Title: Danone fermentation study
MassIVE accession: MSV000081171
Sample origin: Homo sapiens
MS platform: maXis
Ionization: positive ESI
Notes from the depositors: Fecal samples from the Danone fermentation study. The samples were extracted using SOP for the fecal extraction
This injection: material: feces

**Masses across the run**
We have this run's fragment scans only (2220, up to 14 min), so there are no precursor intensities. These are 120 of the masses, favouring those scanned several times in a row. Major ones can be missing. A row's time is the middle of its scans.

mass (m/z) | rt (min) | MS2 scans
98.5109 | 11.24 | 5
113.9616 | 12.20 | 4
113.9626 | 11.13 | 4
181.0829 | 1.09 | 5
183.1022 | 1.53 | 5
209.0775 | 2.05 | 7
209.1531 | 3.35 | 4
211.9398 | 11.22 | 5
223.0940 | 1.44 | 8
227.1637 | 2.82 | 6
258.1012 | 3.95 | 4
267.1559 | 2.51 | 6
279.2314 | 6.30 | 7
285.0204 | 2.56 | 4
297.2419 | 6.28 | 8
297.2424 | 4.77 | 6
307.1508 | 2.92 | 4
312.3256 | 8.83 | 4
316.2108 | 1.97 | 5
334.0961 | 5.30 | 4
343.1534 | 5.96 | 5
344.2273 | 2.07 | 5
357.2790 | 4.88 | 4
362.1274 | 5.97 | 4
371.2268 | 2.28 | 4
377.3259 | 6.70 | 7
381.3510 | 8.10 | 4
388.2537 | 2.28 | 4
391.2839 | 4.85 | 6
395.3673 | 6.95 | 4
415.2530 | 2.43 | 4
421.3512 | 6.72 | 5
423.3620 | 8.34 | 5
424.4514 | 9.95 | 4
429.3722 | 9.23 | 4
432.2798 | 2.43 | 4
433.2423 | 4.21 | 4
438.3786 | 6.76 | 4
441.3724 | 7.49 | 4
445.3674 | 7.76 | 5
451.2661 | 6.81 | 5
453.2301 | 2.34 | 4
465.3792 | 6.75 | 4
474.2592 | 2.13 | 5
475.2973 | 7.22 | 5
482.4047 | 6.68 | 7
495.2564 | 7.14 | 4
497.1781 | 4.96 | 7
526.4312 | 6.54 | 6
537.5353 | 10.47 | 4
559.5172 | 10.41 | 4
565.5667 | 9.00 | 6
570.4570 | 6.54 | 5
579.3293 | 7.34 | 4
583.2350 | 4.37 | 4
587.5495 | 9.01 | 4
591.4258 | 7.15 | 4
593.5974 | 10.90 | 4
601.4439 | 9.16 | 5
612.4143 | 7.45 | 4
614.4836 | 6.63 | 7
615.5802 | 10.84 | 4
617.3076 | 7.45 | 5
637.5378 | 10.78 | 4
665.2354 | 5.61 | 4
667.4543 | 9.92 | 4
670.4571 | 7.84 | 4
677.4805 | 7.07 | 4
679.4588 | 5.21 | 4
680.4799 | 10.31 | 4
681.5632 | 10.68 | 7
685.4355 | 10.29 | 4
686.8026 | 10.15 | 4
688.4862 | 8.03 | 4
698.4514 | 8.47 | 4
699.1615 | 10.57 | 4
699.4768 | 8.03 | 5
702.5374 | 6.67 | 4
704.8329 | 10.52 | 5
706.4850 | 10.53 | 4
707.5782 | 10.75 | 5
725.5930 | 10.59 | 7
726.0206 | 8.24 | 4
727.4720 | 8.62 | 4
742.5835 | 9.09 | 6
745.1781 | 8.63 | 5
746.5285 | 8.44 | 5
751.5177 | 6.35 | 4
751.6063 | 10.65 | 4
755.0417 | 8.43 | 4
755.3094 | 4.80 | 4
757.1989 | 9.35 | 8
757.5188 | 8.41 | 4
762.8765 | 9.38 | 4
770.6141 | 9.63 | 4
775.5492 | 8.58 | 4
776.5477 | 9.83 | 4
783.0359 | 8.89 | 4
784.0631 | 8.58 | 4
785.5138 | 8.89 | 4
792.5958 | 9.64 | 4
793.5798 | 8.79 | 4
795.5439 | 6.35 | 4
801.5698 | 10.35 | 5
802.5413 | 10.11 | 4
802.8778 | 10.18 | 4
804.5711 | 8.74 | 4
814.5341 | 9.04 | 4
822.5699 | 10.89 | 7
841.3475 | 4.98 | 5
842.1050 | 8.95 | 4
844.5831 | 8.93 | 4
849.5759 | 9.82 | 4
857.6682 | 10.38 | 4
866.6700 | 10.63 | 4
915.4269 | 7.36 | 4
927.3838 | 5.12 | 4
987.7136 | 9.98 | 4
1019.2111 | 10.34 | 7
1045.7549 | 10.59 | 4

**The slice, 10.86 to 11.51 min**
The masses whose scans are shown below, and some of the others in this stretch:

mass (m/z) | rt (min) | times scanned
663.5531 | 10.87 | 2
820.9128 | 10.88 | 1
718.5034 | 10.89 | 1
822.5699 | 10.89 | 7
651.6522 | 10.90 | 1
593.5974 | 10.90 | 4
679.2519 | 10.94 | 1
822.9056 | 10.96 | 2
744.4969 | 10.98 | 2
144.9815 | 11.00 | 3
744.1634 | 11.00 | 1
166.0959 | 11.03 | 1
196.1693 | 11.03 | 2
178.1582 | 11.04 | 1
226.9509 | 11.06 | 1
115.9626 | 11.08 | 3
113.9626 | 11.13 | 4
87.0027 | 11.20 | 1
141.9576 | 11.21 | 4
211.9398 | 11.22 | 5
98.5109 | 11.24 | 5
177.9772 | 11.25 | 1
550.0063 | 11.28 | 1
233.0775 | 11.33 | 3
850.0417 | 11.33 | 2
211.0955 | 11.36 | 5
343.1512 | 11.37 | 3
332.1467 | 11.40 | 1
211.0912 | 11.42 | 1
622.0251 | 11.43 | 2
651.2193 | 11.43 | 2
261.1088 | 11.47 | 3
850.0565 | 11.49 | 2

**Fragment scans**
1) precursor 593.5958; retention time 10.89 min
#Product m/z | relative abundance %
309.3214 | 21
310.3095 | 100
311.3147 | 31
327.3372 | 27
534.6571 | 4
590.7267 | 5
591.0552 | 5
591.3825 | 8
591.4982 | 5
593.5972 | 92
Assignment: Tentatively CCCCCCCCCCCCCCCCCC(=O)NCCNC(=O)CCCCCCCCCCCCCCCCC or a related isomer (C38H76N2O2, [M+H]+). A better scan would help confirm this.
Fragment ions: 310.3095 C20H40NO+ | 593.5972 C38H77N2O2+ precursor

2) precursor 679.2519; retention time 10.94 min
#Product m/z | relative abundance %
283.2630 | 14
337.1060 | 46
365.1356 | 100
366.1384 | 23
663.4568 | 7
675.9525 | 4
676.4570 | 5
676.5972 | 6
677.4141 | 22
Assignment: Formula candidates: C40H39O10+ 0.34. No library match.

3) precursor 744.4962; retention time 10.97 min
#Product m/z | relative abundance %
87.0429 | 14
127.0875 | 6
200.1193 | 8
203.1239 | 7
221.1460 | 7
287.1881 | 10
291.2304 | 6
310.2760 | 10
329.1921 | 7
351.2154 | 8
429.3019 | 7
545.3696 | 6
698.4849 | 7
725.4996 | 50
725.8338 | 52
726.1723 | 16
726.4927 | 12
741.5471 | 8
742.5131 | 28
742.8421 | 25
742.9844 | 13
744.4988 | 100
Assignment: Mass differences fit CH2O2 to 698.4849. Small ions: 87.0429 C4H7O2+. Formula: undetermined. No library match.

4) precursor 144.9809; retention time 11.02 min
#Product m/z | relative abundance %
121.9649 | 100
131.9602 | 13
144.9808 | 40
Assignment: Likely inorganic or metal-containing ion.

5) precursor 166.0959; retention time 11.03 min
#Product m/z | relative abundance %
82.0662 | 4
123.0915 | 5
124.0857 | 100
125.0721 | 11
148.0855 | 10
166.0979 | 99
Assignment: Ion C8H12N3O+, likely [M+H]+ of C8H11N3O; structure open.
Fragment ions: 123.0915 C7H11N2+ (HNCO lost) | 124.0857 C6H10N3+ (C2H2O lost) | 148.0855 C8H10N3+ (H2O lost) | 166.0979 C8H12N3O+ precursor
Structure candidates for C8H11N3O [M+H]+, most likely first: CC(=O)Nc1ccc(C)c(N)n1 (in silico) 0.08 | CC(=O)Nc1cc(C)cc(N)n1 (in silico) 0.04 | CC(=O)Nc1nc(N)ccc1C (in silico) 0.03 | other 0.85

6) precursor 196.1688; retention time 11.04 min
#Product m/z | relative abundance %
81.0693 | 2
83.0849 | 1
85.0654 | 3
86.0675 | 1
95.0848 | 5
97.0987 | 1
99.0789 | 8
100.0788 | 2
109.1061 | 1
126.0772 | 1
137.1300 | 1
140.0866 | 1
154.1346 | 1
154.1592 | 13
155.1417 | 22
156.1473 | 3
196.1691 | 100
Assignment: Composition C12H22NO+; not identified further. A better scan would help confirm this.
Fragment ions: 81.0693 C6H9+ | 83.0849 C6H11+ | 95.0848 C7H11+ | 99.0789 C6H11O+ (C6H11N lost) | 155.1417 C10H19O+ (C2H3N lost) | 196.1691 C12H22NO+ precursor

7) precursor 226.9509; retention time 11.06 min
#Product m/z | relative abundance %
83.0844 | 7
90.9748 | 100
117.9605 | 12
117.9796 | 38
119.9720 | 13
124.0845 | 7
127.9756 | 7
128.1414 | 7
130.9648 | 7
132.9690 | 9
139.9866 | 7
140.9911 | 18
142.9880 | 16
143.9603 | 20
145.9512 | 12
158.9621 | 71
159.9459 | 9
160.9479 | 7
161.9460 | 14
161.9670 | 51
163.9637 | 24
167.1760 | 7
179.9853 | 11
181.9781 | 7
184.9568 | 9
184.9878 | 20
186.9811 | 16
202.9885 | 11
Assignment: Likely salt cluster ion.

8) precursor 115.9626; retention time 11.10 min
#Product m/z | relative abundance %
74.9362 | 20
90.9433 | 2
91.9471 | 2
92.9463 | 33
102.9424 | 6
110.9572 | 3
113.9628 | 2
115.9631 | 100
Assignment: Likely inorganic or metal-containing ion. A better scan would help confirm this.

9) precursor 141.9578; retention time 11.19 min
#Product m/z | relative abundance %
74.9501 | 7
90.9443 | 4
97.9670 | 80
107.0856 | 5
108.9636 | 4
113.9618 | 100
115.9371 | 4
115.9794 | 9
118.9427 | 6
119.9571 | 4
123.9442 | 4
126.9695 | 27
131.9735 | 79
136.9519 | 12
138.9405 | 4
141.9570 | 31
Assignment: Likely inorganic or metal-containing ion.

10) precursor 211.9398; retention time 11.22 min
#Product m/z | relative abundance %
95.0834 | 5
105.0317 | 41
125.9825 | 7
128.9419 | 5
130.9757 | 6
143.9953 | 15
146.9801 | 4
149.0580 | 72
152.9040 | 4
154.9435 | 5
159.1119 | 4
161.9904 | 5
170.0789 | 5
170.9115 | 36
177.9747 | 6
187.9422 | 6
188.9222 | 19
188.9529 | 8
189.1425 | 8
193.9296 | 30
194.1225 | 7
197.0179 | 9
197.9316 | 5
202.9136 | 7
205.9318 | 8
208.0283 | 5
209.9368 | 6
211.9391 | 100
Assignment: Likely inorganic or metal-containing ion. A better scan would help confirm this.

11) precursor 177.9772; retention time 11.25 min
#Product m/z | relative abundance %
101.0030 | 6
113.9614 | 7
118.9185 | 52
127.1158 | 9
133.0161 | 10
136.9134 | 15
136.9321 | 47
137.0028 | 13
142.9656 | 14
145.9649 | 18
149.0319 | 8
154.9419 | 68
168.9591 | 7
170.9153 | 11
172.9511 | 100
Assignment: Likely inorganic or metal-containing ion.

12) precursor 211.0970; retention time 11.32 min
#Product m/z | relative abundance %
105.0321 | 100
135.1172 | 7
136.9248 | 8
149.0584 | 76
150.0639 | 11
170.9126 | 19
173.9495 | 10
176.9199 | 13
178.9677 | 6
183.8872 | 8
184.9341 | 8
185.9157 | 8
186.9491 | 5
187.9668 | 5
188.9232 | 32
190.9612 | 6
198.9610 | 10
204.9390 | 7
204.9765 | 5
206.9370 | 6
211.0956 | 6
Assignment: Likely 2-(2-Hydroxyethoxy)ethyl benzoate, O=C(OCCOCCO)c1ccccc1 (C11H14O4, [M+H]+). Likely class: Benzene and substituted derivatives.
Fragment ions: 105.0321 C7H5O+ benzoyl | 149.0584 C9H9O2+ (*CCOC(=O)c1ccccc1) | 211.0956 C11H15O4+ precursor
Structure candidates for C11H14O4 [M+H]+, most likely first: 2-(2-Hydroxyethoxy)ethyl benzoate, O=C(OCCOCCO)c1ccccc1 0.74 | other 0.26

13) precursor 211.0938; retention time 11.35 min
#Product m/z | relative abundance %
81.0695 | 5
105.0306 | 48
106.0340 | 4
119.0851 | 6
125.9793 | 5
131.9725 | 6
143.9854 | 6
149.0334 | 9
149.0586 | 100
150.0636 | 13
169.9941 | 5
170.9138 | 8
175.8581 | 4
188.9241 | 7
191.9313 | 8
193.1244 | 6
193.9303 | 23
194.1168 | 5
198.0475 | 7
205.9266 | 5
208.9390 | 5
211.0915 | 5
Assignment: Best ion formula, uncertain: C9H16NaO4+. This spectrum alone may not be enough to confirm it.

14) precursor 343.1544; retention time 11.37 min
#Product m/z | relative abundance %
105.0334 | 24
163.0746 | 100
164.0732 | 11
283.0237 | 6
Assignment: Tentatively Di(propylene glycol) dibenzoate, CC(COCC(C)OC(=O)c1ccccc1)OC(=O)c1ccccc1 or a related isomer (C20H22O5, [M+H]+). A better scan would help confirm this.
Fragment ions: 105.0334 C7H5O+ | 163.0746 C10H11O2+
Structure candidates for C20H22O5 [M+H]+, most likely first: Di(propylene glycol) dibenzoate, CC(COCC(C)OC(=O)c1ccccc1)OC(=O)c1ccccc1 0.46 | 2-(2-benzoyloxypropoxy)propyl benzoate, CC(COC(=O)c1ccccc1)OCC(C)OC(=O)c1ccccc1 0.06 | 3-(3-benzoyloxypropoxy)propyl benzoate, O=C(OCCCOCCCOC(=O)c1ccccc1)c1ccccc1 0.05 | other 0.43

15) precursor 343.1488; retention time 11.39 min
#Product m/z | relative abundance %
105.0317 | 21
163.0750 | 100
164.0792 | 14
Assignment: Best ion formula, uncertain: C19H23N2O2S+. A better scan would help confirm this.
Fragment ions: 163.0750 C10H11O2+

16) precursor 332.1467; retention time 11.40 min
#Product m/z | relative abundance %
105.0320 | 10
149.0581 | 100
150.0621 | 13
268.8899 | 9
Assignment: Formula: undetermined. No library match.

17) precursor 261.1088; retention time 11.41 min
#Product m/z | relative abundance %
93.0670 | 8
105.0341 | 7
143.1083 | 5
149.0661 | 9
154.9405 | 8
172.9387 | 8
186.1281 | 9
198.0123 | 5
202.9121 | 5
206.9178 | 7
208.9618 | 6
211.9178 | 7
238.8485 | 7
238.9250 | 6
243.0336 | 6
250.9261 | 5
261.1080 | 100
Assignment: Best ion formula, uncertain: C13H18NaO4+. This ion alone may not settle the call.

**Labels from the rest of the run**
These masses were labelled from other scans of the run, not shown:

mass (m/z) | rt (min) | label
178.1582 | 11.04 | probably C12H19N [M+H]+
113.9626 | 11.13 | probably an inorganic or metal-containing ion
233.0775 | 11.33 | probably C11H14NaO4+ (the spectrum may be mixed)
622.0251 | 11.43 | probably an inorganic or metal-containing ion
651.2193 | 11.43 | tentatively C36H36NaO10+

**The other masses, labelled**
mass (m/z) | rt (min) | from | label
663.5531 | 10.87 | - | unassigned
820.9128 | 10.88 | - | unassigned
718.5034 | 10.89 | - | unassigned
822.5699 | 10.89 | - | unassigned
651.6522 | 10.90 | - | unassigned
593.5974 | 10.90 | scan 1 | tentatively CCCCCCCCCCCCCCCCCC(=O)NCCNC(=O)CCCCCCCCCCCCCCCCC or an isomer, C38H76N2O2 [M+H]+, usually a lab contaminant
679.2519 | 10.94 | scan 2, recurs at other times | unassigned (perhaps background, or a peak's tail)
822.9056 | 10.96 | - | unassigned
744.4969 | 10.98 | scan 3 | unassigned
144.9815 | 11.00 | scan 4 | probably an inorganic or metal-containing ion
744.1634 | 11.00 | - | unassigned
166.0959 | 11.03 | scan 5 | probably C8H11N3O [M+H]+
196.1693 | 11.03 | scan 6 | probably C12H22NO+
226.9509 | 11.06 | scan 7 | probably a salt cluster ion
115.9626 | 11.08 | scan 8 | probably an inorganic or metal-containing ion
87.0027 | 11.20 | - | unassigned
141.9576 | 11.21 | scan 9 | probably an inorganic or metal-containing ion
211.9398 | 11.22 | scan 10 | probably an inorganic or metal-containing ion
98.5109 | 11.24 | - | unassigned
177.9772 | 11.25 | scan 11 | probably an inorganic or metal-containing ion
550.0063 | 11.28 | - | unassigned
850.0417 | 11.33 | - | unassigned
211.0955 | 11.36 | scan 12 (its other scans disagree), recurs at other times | likely 2-(2-Hydroxyethoxy)ethyl benzoate, C11H14O4 [M+H]+, usually a lab contaminant (perhaps background, or a peak's tail)
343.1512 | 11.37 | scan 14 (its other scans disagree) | tentatively Di(propylene glycol) dibenzoate or an isomer, C20H22O5 [M+H]+, usually a lab contaminant
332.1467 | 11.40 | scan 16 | unassigned
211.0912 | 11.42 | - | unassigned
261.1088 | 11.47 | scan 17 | tentatively C13H18NaO4+
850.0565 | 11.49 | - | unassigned